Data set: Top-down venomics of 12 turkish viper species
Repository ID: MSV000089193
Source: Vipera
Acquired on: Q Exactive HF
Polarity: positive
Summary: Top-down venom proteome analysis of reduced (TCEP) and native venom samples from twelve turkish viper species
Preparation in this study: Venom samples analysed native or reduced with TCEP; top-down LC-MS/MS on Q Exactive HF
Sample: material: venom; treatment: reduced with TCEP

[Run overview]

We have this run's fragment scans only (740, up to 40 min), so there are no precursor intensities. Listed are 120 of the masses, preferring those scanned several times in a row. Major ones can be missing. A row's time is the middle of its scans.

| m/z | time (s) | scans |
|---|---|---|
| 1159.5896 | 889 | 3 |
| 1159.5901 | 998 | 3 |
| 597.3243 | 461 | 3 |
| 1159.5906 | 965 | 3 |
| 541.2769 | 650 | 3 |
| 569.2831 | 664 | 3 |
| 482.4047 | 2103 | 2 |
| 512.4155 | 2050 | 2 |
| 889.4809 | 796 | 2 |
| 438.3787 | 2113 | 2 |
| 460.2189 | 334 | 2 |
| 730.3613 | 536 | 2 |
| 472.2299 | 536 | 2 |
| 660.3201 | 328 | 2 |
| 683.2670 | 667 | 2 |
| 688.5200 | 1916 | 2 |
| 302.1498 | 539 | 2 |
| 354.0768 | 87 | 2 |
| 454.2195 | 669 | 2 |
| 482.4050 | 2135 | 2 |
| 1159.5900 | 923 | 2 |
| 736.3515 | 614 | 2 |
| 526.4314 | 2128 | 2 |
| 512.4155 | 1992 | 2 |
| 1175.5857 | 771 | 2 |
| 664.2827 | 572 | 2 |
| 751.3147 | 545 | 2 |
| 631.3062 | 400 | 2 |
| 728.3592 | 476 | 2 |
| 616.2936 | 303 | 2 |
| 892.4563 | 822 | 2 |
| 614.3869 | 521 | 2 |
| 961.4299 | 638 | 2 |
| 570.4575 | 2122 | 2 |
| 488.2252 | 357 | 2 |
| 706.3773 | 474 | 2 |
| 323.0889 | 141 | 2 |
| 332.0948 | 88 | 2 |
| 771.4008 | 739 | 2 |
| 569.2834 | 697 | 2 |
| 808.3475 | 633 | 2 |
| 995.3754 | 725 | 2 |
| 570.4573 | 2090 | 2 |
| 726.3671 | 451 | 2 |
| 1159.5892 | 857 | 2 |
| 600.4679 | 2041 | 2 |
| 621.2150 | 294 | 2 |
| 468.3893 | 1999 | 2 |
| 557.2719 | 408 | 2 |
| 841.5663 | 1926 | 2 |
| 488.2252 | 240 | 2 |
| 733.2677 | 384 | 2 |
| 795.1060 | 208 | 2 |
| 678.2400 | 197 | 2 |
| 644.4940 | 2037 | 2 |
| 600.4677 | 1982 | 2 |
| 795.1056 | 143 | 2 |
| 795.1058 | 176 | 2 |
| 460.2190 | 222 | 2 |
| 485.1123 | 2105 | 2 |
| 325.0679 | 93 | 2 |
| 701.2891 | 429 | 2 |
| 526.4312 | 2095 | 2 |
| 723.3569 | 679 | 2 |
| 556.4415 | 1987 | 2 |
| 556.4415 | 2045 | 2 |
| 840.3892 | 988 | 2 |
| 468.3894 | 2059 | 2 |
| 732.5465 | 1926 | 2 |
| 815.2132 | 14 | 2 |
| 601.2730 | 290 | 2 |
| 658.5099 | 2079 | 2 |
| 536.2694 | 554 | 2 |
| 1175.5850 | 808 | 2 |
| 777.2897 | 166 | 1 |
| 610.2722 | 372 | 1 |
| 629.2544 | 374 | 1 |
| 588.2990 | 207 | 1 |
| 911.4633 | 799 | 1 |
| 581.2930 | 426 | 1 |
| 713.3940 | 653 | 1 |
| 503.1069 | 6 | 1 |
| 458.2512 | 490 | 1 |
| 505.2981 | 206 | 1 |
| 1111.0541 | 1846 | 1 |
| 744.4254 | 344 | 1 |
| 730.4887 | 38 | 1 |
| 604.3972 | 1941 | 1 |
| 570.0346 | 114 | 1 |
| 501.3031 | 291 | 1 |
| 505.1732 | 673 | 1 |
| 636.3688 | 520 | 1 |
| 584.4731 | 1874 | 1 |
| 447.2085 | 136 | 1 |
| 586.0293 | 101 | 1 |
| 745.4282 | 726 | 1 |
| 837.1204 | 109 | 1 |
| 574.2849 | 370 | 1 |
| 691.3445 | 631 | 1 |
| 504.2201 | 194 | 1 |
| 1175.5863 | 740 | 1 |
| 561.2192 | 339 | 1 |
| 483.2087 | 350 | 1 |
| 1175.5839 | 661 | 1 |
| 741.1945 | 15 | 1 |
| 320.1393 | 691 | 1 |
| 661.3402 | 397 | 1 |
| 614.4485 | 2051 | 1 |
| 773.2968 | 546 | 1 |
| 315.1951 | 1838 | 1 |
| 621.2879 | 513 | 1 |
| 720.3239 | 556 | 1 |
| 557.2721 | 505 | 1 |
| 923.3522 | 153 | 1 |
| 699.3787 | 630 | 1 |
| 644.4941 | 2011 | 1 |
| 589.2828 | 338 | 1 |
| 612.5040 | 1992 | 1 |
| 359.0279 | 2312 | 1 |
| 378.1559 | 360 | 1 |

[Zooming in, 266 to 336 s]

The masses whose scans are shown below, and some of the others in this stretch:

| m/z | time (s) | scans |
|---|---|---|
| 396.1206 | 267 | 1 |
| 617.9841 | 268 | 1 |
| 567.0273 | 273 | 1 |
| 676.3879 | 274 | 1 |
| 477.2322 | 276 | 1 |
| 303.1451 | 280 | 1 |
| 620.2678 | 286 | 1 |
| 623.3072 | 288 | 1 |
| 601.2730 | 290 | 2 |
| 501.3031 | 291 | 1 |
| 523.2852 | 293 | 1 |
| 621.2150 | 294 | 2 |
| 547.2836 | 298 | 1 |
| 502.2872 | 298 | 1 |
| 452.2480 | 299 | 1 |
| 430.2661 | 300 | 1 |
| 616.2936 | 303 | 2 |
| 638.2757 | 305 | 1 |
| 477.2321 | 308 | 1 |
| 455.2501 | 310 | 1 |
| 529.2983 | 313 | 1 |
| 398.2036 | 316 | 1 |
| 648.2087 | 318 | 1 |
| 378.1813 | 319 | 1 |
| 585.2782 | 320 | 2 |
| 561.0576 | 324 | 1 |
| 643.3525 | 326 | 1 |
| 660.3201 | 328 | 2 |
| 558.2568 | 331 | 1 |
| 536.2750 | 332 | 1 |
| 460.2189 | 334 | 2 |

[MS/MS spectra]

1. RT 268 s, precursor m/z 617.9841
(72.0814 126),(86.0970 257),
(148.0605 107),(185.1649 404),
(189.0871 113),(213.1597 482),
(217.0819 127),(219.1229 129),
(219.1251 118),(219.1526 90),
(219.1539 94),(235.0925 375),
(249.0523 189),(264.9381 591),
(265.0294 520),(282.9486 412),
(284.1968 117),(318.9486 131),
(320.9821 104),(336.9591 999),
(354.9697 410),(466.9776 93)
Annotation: Small ions: 86.0970 C5H12N+, 72.0814 C4H10N+. Commonly read as 86.0970 (leucine or isoleucine immonium), though other structures fit. Formula: undetermined. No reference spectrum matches.

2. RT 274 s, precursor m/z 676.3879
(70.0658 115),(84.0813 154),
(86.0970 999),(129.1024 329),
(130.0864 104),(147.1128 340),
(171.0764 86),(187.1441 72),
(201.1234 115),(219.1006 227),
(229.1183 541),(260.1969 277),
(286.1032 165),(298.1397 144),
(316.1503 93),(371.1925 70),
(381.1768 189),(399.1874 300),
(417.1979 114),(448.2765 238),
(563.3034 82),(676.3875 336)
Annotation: Small ions: 171.0764 C7H11N2O3+, 147.1128 C6H15N2O2+, 130.0864 C6H12NO2+, 86.0970 C5H12N+, 84.0813 C5H10N+, 70.0658 C4H8N+. Commonly read as 86.0970 (leucine or isoleucine immonium), 84.0813 (lysine or pipecolate immonium), though other structures fit. Candidate ion formulas, none certain: C32H55N5NaO9+, score 0.08. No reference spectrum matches.

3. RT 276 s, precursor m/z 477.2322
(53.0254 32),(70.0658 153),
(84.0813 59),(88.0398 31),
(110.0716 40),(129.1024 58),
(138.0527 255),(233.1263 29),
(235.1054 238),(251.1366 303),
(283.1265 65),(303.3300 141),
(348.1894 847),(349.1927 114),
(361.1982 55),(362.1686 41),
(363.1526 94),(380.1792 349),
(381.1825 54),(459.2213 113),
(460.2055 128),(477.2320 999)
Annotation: C21H34N4NaO7+; most likely C21H34N4O7 as [M+Na]+. No structure assigned. Estimated probability 0.99.
Fragment ions: m/z 70.0658 C4H8N+; m/z 84.0813 C5H10N+; m/z 110.0716 C5H8N3+; m/z 138.0527 C5H9NNaO2+; m/z 348.1894 C16H27N3NaO4+; m/z 361.1982 C16H29N2O7+; m/z 362.1686 C16H25N3NaO5+; m/z 363.1526 C16H24N2NaO6+; m/z 380.1792 C16H27N3NaO6+ (loss of C5H7NO); m/z 459.2213 C21H32N4NaO6+ (loss of H2O); m/z 460.2055 C21H31N3NaO7+ (loss of NH3); m/z 477.2320 C21H34N4NaO7+ (precursor)

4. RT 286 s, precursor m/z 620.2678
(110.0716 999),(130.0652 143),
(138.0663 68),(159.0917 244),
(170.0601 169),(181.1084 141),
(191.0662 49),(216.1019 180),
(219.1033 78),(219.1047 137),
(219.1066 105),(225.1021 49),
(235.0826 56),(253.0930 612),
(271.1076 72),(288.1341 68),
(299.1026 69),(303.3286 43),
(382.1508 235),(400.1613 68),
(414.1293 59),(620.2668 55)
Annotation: Small ions: 159.0917 C10H11N2+, 138.0663 C6H8N3O+, 130.0652 C9H8N+, 110.0716 C5H8N3+. Commonly read as 159.0917 (tryptophan immonium), 110.0716 (histidine immonium), though other structures fit. Formula: undetermined. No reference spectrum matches.

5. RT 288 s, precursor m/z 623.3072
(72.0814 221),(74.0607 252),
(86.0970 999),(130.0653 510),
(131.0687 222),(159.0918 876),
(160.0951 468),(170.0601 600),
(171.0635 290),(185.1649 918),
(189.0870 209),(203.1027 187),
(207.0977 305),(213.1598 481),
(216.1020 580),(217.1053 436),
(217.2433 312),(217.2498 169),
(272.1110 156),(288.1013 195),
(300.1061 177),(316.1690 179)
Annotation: Small ions: 159.0918 C10H11N2+, 130.0653 C9H8N+, 86.0970 C5H12N+, 74.0607 C3H8NO+, 72.0814 C4H10N+. Commonly read as 159.0918 (tryptophan immonium), 130.0653 (indole methylene), 86.0970 (leucine or isoleucine immonium), though other structures fit. Formula: undetermined. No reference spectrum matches.

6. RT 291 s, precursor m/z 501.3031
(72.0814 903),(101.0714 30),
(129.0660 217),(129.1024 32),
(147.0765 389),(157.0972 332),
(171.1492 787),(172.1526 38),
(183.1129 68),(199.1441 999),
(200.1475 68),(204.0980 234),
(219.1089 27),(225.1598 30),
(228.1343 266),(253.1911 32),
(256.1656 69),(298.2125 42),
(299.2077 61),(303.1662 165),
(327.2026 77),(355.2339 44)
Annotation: Tentative composition C22H41N6O7+. The call may need more than this one scan. Estimated probability 0.68.
Fragment ions: m/z 72.0814 C4H10N+; m/z 129.0660 C5H9N2O2+; m/z 147.0765 C5H11N2O3+; m/z 157.0972 C7H13N2O2+; m/z 171.1492 C9H19N2O+; m/z 183.1129 C9H15N2O2+; m/z 199.1441 C10H19N2O2+; m/z 204.0980 C7H14N3O4+; m/z 228.1343 C10H18N3O3+; m/z 256.1656 C12H22N3O3+; m/z 298.2125 C15H28N3O3+; m/z 299.2077 C14H27N4O3+; m/z 303.1662 C12H23N4O5+

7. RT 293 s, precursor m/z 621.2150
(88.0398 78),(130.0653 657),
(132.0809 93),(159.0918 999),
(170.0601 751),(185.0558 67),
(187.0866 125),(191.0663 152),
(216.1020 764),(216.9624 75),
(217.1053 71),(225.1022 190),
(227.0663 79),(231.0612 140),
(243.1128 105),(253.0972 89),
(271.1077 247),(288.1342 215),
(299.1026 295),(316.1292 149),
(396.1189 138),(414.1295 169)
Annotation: C26H33N6O12+; most likely C26H32N6O12 as [M+H]+. No structure assigned. Estimated probability 0.98. Class: Polypeptides.
Fragment ions: m/z 88.0398 C3H6NO2+; m/z 130.0653 C9H8N+; m/z 132.0809 C9H10N+; m/z 159.0918 C10H11N2+; m/z 170.0601 C11H8NO+; m/z 185.0558 C7H9N2O4+; m/z 187.0866 C11H11N2O+; m/z 191.0663 C6H11N2O5+; m/z 216.1020 C13H14NO2+; m/z 225.1022 C14H13N2O+; m/z 227.0663 C9H11N2O5+; m/z 231.0612 C8H11N2O6+; m/z 243.1128 C14H15N2O2+; m/z 253.0972 C15H13N2O2+; m/z 271.1077 C15H15N2O3+; m/z 288.1342 C15H18N3O3+; m/z 299.1026 C16H15N2O4+; m/z 316.1292 C16H18N3O4+; m/z 396.1189 C18H16N6O5+•; m/z 414.1295 C18H18N6O6+•
Possible structures for C26H32N6O12 [M+H]+ (probability): NC(Cc1c[nH]c2ccccc12)C(=O)NC(CCC(=O)O)C(=O)NC(CC(=O)O)C(=O)NC(CC(=O)O)C(=O)NCC(=O)O (in silico): 0.16; something else: 0.84

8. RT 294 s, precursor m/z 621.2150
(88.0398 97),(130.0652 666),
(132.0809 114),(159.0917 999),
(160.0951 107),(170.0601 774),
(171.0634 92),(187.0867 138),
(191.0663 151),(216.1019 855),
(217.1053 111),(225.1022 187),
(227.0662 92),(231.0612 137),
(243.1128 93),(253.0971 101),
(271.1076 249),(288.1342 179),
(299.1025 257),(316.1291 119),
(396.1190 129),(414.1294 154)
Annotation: C26H33N6O12+; most likely C26H32N6O12 as [M+H]+. No structure assigned. Estimated probability 0.98. Class: Polypeptides.
Fragment ions: m/z 88.0398 C3H6NO2+; m/z 130.0652 C9H8N+; m/z 132.0809 C9H10N+; m/z 159.0917 C10H11N2+; m/z 170.0601 C11H8NO+; m/z 187.0867 C11H11N2O+; m/z 191.0663 C6H11N2O5+; m/z 216.1019 C13H14NO2+; m/z 225.1022 C14H13N2O+; m/z 227.0662 C9H11N2O5+; m/z 231.0612 C8H11N2O6+; m/z 243.1128 C14H15N2O2+; m/z 253.0971 C15H13N2O2+; m/z 271.1076 C15H15N2O3+; m/z 316.1291 C14H16N6O3+•; m/z 414.1294 C18H18N6O6+•
Possible structures for C26H32N6O12 [M+H]+ (probability): NC(Cc1c[nH]c2ccccc12)C(=O)NC(CCC(=O)O)C(=O)NC(CC(=O)O)C(=O)NC(CC(=O)O)C(=O)NCC(=O)O (in silico): 0.16; something else: 0.84

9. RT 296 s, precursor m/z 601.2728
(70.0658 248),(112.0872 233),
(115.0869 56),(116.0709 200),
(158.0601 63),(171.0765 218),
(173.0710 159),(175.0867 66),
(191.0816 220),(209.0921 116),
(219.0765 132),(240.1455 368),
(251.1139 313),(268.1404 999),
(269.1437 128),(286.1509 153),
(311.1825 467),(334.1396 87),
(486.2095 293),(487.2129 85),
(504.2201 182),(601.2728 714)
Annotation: Small ions: 173.0710 C10H9N2O+, 171.0765 C7H11N2O3+, 158.0601 C10H8NO+, 116.0709 C5H10NO2+, 115.0869 C5H11N2O+, 112.0872 C5H10N3+, 70.0658 C4H8N+. Commonly read as 70.0658 (proline immonium), though other structures fit. Formula: undetermined. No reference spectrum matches.

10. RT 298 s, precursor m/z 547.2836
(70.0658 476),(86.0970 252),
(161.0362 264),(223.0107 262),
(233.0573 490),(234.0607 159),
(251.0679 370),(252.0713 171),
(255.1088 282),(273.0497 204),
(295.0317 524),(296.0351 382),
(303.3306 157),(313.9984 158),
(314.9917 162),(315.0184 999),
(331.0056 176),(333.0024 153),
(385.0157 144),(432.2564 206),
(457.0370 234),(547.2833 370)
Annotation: Small ions: 86.0970 C5H12N+, 70.0658 C4H8N+. Commonly read as 86.0970 (leucine or isoleucine immonium), 70.0658 (proline immonium), though other structures fit. Formula: undetermined. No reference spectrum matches.

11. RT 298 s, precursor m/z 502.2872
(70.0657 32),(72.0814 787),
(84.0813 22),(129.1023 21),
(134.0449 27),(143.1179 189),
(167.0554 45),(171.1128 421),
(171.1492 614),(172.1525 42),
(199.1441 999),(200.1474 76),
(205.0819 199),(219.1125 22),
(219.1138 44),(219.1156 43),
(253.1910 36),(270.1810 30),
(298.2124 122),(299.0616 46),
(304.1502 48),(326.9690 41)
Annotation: Tentative composition C22H40N5O8+. Estimated probability 0.58.
Fragment ions: m/z 72.0814 C4H10N+; m/z 143.1179 C7H15N2O+; m/z 167.0554 C5H11O6+; m/z 171.1128 C8H15N2O2+; m/z 171.1492 C9H19N2O+; m/z 199.1441 C10H19N2O2+; m/z 205.0819 C7H13N2O5+; m/z 219.1138 C12H15N2O2+

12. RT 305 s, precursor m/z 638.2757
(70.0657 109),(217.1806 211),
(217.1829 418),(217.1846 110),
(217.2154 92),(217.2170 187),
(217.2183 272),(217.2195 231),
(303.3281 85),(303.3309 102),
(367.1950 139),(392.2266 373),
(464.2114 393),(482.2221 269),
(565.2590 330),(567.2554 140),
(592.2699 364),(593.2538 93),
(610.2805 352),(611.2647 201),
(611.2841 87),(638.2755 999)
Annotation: Small ions: 70.0657 C4H8N+. Commonly read as 70.0657 (proline immonium), though other structures fit. Formula: undetermined. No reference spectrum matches.

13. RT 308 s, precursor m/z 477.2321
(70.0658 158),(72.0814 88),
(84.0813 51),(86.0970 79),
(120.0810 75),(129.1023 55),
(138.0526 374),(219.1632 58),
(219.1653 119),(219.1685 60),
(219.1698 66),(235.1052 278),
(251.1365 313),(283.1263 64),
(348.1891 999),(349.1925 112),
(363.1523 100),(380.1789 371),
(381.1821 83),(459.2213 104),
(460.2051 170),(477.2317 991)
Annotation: C21H34N4NaO7+; most likely C21H34N4O7 as [M+Na]+. No structure assigned. Estimated probability 0.98.
Fragment ions: m/z 70.0658 C4H8N+; m/z 72.0814 C4H10N+; m/z 84.0813 C5H10N+; m/z 86.0970 C5H12N+; m/z 120.0810 C8H10N+; m/z 138.0526 C5H9NNaO2+; m/z 477.2317 C21H34N4NaO7+ (precursor)

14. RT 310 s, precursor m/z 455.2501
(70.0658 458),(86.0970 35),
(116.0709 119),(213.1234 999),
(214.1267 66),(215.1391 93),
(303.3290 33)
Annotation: C21H35N4O7+; most likely C21H34N4O7 as [M+H]+. No structure assigned. Estimated probability 1.00. Class: Polypeptides.
Fragment ions: m/z 70.0658 C4H8N+; m/z 116.0709 C5H10NO2+; m/z 213.1234 C10H17N2O3+; m/z 215.1391 C10H19N2O3+

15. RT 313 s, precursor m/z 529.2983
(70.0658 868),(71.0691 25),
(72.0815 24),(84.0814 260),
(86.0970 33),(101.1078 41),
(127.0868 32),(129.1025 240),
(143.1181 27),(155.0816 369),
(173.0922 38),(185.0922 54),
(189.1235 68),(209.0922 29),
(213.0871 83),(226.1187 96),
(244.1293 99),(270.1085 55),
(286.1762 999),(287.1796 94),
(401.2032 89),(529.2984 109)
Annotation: Tentative composition C23H41N6O8+. Estimated probability 0.56.
Fragment ions: m/z 70.0658 C4H8N+; m/z 84.0814 C5H10N+; m/z 101.1078 C5H13N2+; m/z 155.0816 C7H11N2O2+; m/z 185.0922 C8H13N2O3+; m/z 189.1235 C8H17N2O3+; m/z 213.0871 C9H13N2O4+; m/z 226.1187 C10H16N3O3+; m/z 244.1293 C10H18N3O4+; m/z 270.1085 C11H16N3O5+; m/z 286.1762 C13H24N3O4+; m/z 401.2032 C17H29N4O7+; m/z 529.2984 C23H41N6O8+ (precursor)

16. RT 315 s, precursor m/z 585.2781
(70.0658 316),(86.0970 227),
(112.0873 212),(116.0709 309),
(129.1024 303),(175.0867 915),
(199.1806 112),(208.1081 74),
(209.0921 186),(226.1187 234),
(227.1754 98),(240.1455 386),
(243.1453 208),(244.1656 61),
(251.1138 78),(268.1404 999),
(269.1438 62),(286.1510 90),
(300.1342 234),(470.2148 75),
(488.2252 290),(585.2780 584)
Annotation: C27H37N8O7+; most likely C27H36N8O7 as [M+H]+. No structure assigned. Estimated probability 0.95. Class: Polypeptides.
Fragment ions: m/z 70.0658 C4H8N+; m/z 86.0970 C5H12N+; m/z 112.0873 C5H10N3+; m/z 116.0709 C5H10NO2+; m/z 175.0867 C10H11N2O+; m/z 199.1806 C11H23N2O+; m/z 208.1081 C10H14N3O2+; m/z 209.0921 C10H13N2O3+; m/z 226.1187 C10H16N3O3+; m/z 227.1754 C12H23N2O2+; m/z 243.1453 C10H19N4O3+; m/z 244.1656 C11H22N3O3+; m/z 286.1510 C11H20N5O4+; m/z 300.1342 C16H18N3O3+; m/z 470.2148 C22H28N7O5+; m/z 488.2252 C22H30N7O6+ (loss of C5H7NO); m/z 585.2780 C27H37N8O7+ (precursor)
Possible structures for C27H36N8O7 [M+H]+ (probability): N=C(N)NCCCC(NC(=O)C1CCC(=O)N1)C(=O)NC(Cc1c[nH]c2ccc(O)cc12)C(=O)N1CCCC1C(=O)O (in silico): 0.21; something else: 0.79

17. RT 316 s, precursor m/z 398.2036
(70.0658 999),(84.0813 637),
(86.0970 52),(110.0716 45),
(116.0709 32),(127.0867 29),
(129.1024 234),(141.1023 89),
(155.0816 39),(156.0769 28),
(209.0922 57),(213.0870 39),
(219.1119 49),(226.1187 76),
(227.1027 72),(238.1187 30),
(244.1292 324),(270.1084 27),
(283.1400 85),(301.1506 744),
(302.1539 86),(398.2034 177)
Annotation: Tentative composition C17H28N5O6+. The call may need more than this one scan. Estimated probability 0.52.
Fragment ions: m/z 70.0658 C4H8N+; m/z 84.0813 C5H10N+; m/z 86.0970 C5H12N+; m/z 110.0716 C5H8N3+; m/z 141.1023 C7H13N2O+; m/z 209.0922 C10H13N2O3+; m/z 226.1187 C10H16N3O3+; m/z 227.1027 C10H15N2O4+; m/z 244.1292 C10H18N3O4+; m/z 283.1400 C12H19N4O4+; m/z 301.1506 C12H21N4O5+ (loss of C5H7NO); m/z 398.2034 C17H28N5O6+ (precursor)

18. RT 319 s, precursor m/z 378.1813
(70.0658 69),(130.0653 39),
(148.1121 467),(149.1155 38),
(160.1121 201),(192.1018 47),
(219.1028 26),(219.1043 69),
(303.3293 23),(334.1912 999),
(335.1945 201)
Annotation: Small ions: 160.1121 C11H14N+, 148.1121 C10H14N+, 70.0658 C4H8N+. Formula: undetermined. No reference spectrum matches.

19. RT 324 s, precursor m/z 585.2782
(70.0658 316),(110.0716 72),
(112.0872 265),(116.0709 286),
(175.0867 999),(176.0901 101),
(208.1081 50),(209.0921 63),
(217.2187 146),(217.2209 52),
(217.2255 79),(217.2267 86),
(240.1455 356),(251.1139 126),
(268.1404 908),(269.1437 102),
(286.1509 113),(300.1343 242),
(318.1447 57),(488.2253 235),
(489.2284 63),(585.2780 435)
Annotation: C27H37N8O7+; most likely C27H36N8O7 as [M+H]+. No structure assigned. Estimated probability 0.96. Class: Polypeptides.
Fragment ions: m/z 70.0658 C4H8N+; m/z 110.0716 C5H8N3+; m/z 112.0872 C5H10N3+; m/z 116.0709 C5H10NO2+; m/z 175.0867 C10H11N2O+; m/z 208.1081 C10H14N3O2+; m/z 209.0921 C10H13N2O3+; m/z 286.1509 C11H20N5O4+; m/z 300.1343 C16H18N3O3+; m/z 488.2253 C22H30N7O6+ (loss of C5H7NO); m/z 585.2780 C27H37N8O7+ (precursor)
Possible structures for C27H36N8O7 [M+H]+ (probability): N=C(N)NCCCC(NC(=O)C1CCC(=O)N1)C(=O)NC(Cc1c[nH]c2ccc(O)cc12)C(=O)N1CCCC1C(=O)O (in silico): 0.21; something else: 0.79

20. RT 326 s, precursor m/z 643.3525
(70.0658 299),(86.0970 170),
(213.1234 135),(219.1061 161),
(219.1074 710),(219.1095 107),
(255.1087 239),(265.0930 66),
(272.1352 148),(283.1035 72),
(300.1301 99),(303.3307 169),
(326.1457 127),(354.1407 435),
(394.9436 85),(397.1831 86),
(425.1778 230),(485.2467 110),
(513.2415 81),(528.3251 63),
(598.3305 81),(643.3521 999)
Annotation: Small ions: 86.0970 C5H12N+, 70.0658 C4H8N+. Commonly read as 86.0970 (leucine or isoleucine immonium), 70.0658 (proline immonium), though other structures fit. Formula: undetermined. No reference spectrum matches.

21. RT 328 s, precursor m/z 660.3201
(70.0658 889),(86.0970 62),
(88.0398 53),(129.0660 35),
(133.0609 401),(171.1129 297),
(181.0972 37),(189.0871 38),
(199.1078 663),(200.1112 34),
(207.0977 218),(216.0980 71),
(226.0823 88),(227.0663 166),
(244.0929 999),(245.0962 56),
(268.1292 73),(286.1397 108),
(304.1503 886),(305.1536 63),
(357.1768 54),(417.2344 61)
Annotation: Small ions: 171.1129 C8H15N2O2+, 88.0398 C3H6NO2+, 86.0970 C5H12N+, 70.0658 C4H8N+. Commonly read as 70.0658 (proline immonium), though other structures fit. Formula: undetermined. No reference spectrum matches.

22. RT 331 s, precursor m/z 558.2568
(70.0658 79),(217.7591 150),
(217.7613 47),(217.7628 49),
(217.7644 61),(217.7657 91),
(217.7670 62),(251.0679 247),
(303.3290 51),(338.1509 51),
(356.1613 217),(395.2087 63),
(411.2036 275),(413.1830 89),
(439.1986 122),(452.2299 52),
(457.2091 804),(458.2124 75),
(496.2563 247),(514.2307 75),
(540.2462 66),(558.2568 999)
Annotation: Small ions: 70.0658 C4H8N+. Formula: undetermined. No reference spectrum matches.

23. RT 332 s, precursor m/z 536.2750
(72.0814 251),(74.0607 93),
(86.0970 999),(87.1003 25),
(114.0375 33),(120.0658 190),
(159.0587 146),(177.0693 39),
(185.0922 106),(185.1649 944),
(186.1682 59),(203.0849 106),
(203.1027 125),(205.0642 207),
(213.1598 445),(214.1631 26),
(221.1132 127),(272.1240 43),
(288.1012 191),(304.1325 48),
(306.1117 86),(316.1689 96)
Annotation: Tentative composition C22H42N5O8S+. Estimated probability 0.52.
Fragment ions: m/z 72.0814 C4H10N+; m/z 74.0607 C3H8NO+; m/z 86.0970 C5H12N+; m/z 120.0658 C4H10NO3+; m/z 159.0587 C6H11N2OS+; m/z 185.0922 C8H13N2O3+; m/z 185.1649 C10H21N2O+; m/z 203.0849 C8H15N2O2S+; m/z 203.1027 C8H15N2O4+; m/z 205.0642 C7H13N2O3S+; m/z 213.1598 C11H21N2O2+; m/z 221.1132 C8H17N2O5+; m/z 304.1325 C12H22N3O4S+; m/z 316.1689 C14H26N3O3S+
Possible structures for C22H41N5O8S [M+H]+ (probability): CC(C)CC(N)C(=O)NC(C(=O)NC(CS)C(=O)NC(C(=O)NC(C(=O)O)C(C)O)C(C)O)C(C)C (in silico): 0.10; something else: 0.90

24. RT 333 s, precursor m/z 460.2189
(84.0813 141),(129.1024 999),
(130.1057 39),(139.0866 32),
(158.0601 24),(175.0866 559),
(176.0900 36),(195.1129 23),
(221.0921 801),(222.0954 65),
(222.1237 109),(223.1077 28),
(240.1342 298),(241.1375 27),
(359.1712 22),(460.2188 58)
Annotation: The ion is C22H30N5O6+. Estimated probability 0.92.
Fragment ions: m/z 84.0813 C5H10N+; m/z 175.0866 C10H11N2O+; m/z 221.0921 C11H13N2O3+; m/z 222.1237 C11H16N3O2+; m/z 240.1342 C11H18N3O3+; m/z 460.2188 C22H30N5O6+ (precursor)

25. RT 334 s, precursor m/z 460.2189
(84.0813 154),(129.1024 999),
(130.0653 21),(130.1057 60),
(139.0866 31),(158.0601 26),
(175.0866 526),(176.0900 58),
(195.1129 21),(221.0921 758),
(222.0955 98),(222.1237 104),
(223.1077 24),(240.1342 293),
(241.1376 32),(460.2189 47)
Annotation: The ion is C22H30N5O6+. Estimated probability 0.92.
Fragment ions: m/z 84.0813 C5H10N+; m/z 175.0866 C10H11N2O+; m/z 221.0921 C11H13N2O3+; m/z 222.1237 C11H16N3O2+; m/z 240.1342 C11H18N3O3+; m/z 460.2189 C22H30N5O6+ (precursor)

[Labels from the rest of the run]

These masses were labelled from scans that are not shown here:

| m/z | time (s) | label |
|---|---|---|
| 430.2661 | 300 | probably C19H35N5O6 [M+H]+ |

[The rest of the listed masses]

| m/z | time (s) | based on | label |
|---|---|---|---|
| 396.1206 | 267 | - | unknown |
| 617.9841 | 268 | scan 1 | unknown |
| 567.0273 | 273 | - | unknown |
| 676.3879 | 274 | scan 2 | unknown |
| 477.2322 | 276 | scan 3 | probably C21H34N4O7 [M+Na]+ |
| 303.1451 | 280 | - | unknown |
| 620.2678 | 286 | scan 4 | unknown |
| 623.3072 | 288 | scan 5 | unknown |
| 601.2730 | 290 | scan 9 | unknown |
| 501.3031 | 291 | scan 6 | tentatively C22H41N6O7+ |
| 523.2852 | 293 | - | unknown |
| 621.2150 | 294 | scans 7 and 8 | probably C26H32N6O12 [M+H]+ |
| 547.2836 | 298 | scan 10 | unknown |
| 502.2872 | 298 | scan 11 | tentatively C22H40N5O8+ |
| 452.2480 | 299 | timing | probably [M+Na]+ of the molecule that gives 430.2661 (C19H35N5O6) |
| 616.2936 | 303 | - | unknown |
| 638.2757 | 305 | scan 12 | unknown |
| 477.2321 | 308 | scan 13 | probably C21H34N4O7 [M+Na]+ |
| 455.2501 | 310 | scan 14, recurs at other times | probably C21H34N4O7 [M+H]+ (perhaps background, or a peak's tail) |
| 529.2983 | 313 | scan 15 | tentatively C23H41N6O8+ |
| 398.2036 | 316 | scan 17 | tentatively C17H28N5O6+ |
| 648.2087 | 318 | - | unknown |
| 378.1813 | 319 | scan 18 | unknown |
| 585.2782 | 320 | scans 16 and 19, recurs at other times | probably C27H36N8O7 [M+H]+ (perhaps background, or a peak's tail) |
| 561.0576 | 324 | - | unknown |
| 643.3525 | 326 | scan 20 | unknown |
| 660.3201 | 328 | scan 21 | unknown |
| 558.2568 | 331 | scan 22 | unknown |
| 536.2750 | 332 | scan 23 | tentatively C22H42N5O8S+ |
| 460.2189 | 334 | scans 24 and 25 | C22H30N5O6+ |

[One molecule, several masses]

- At 300 s, 2 masses probably come from one molecule, C19H35N5O6: 430.2661 [M+H]+ and 452.2480 [M+Na]+.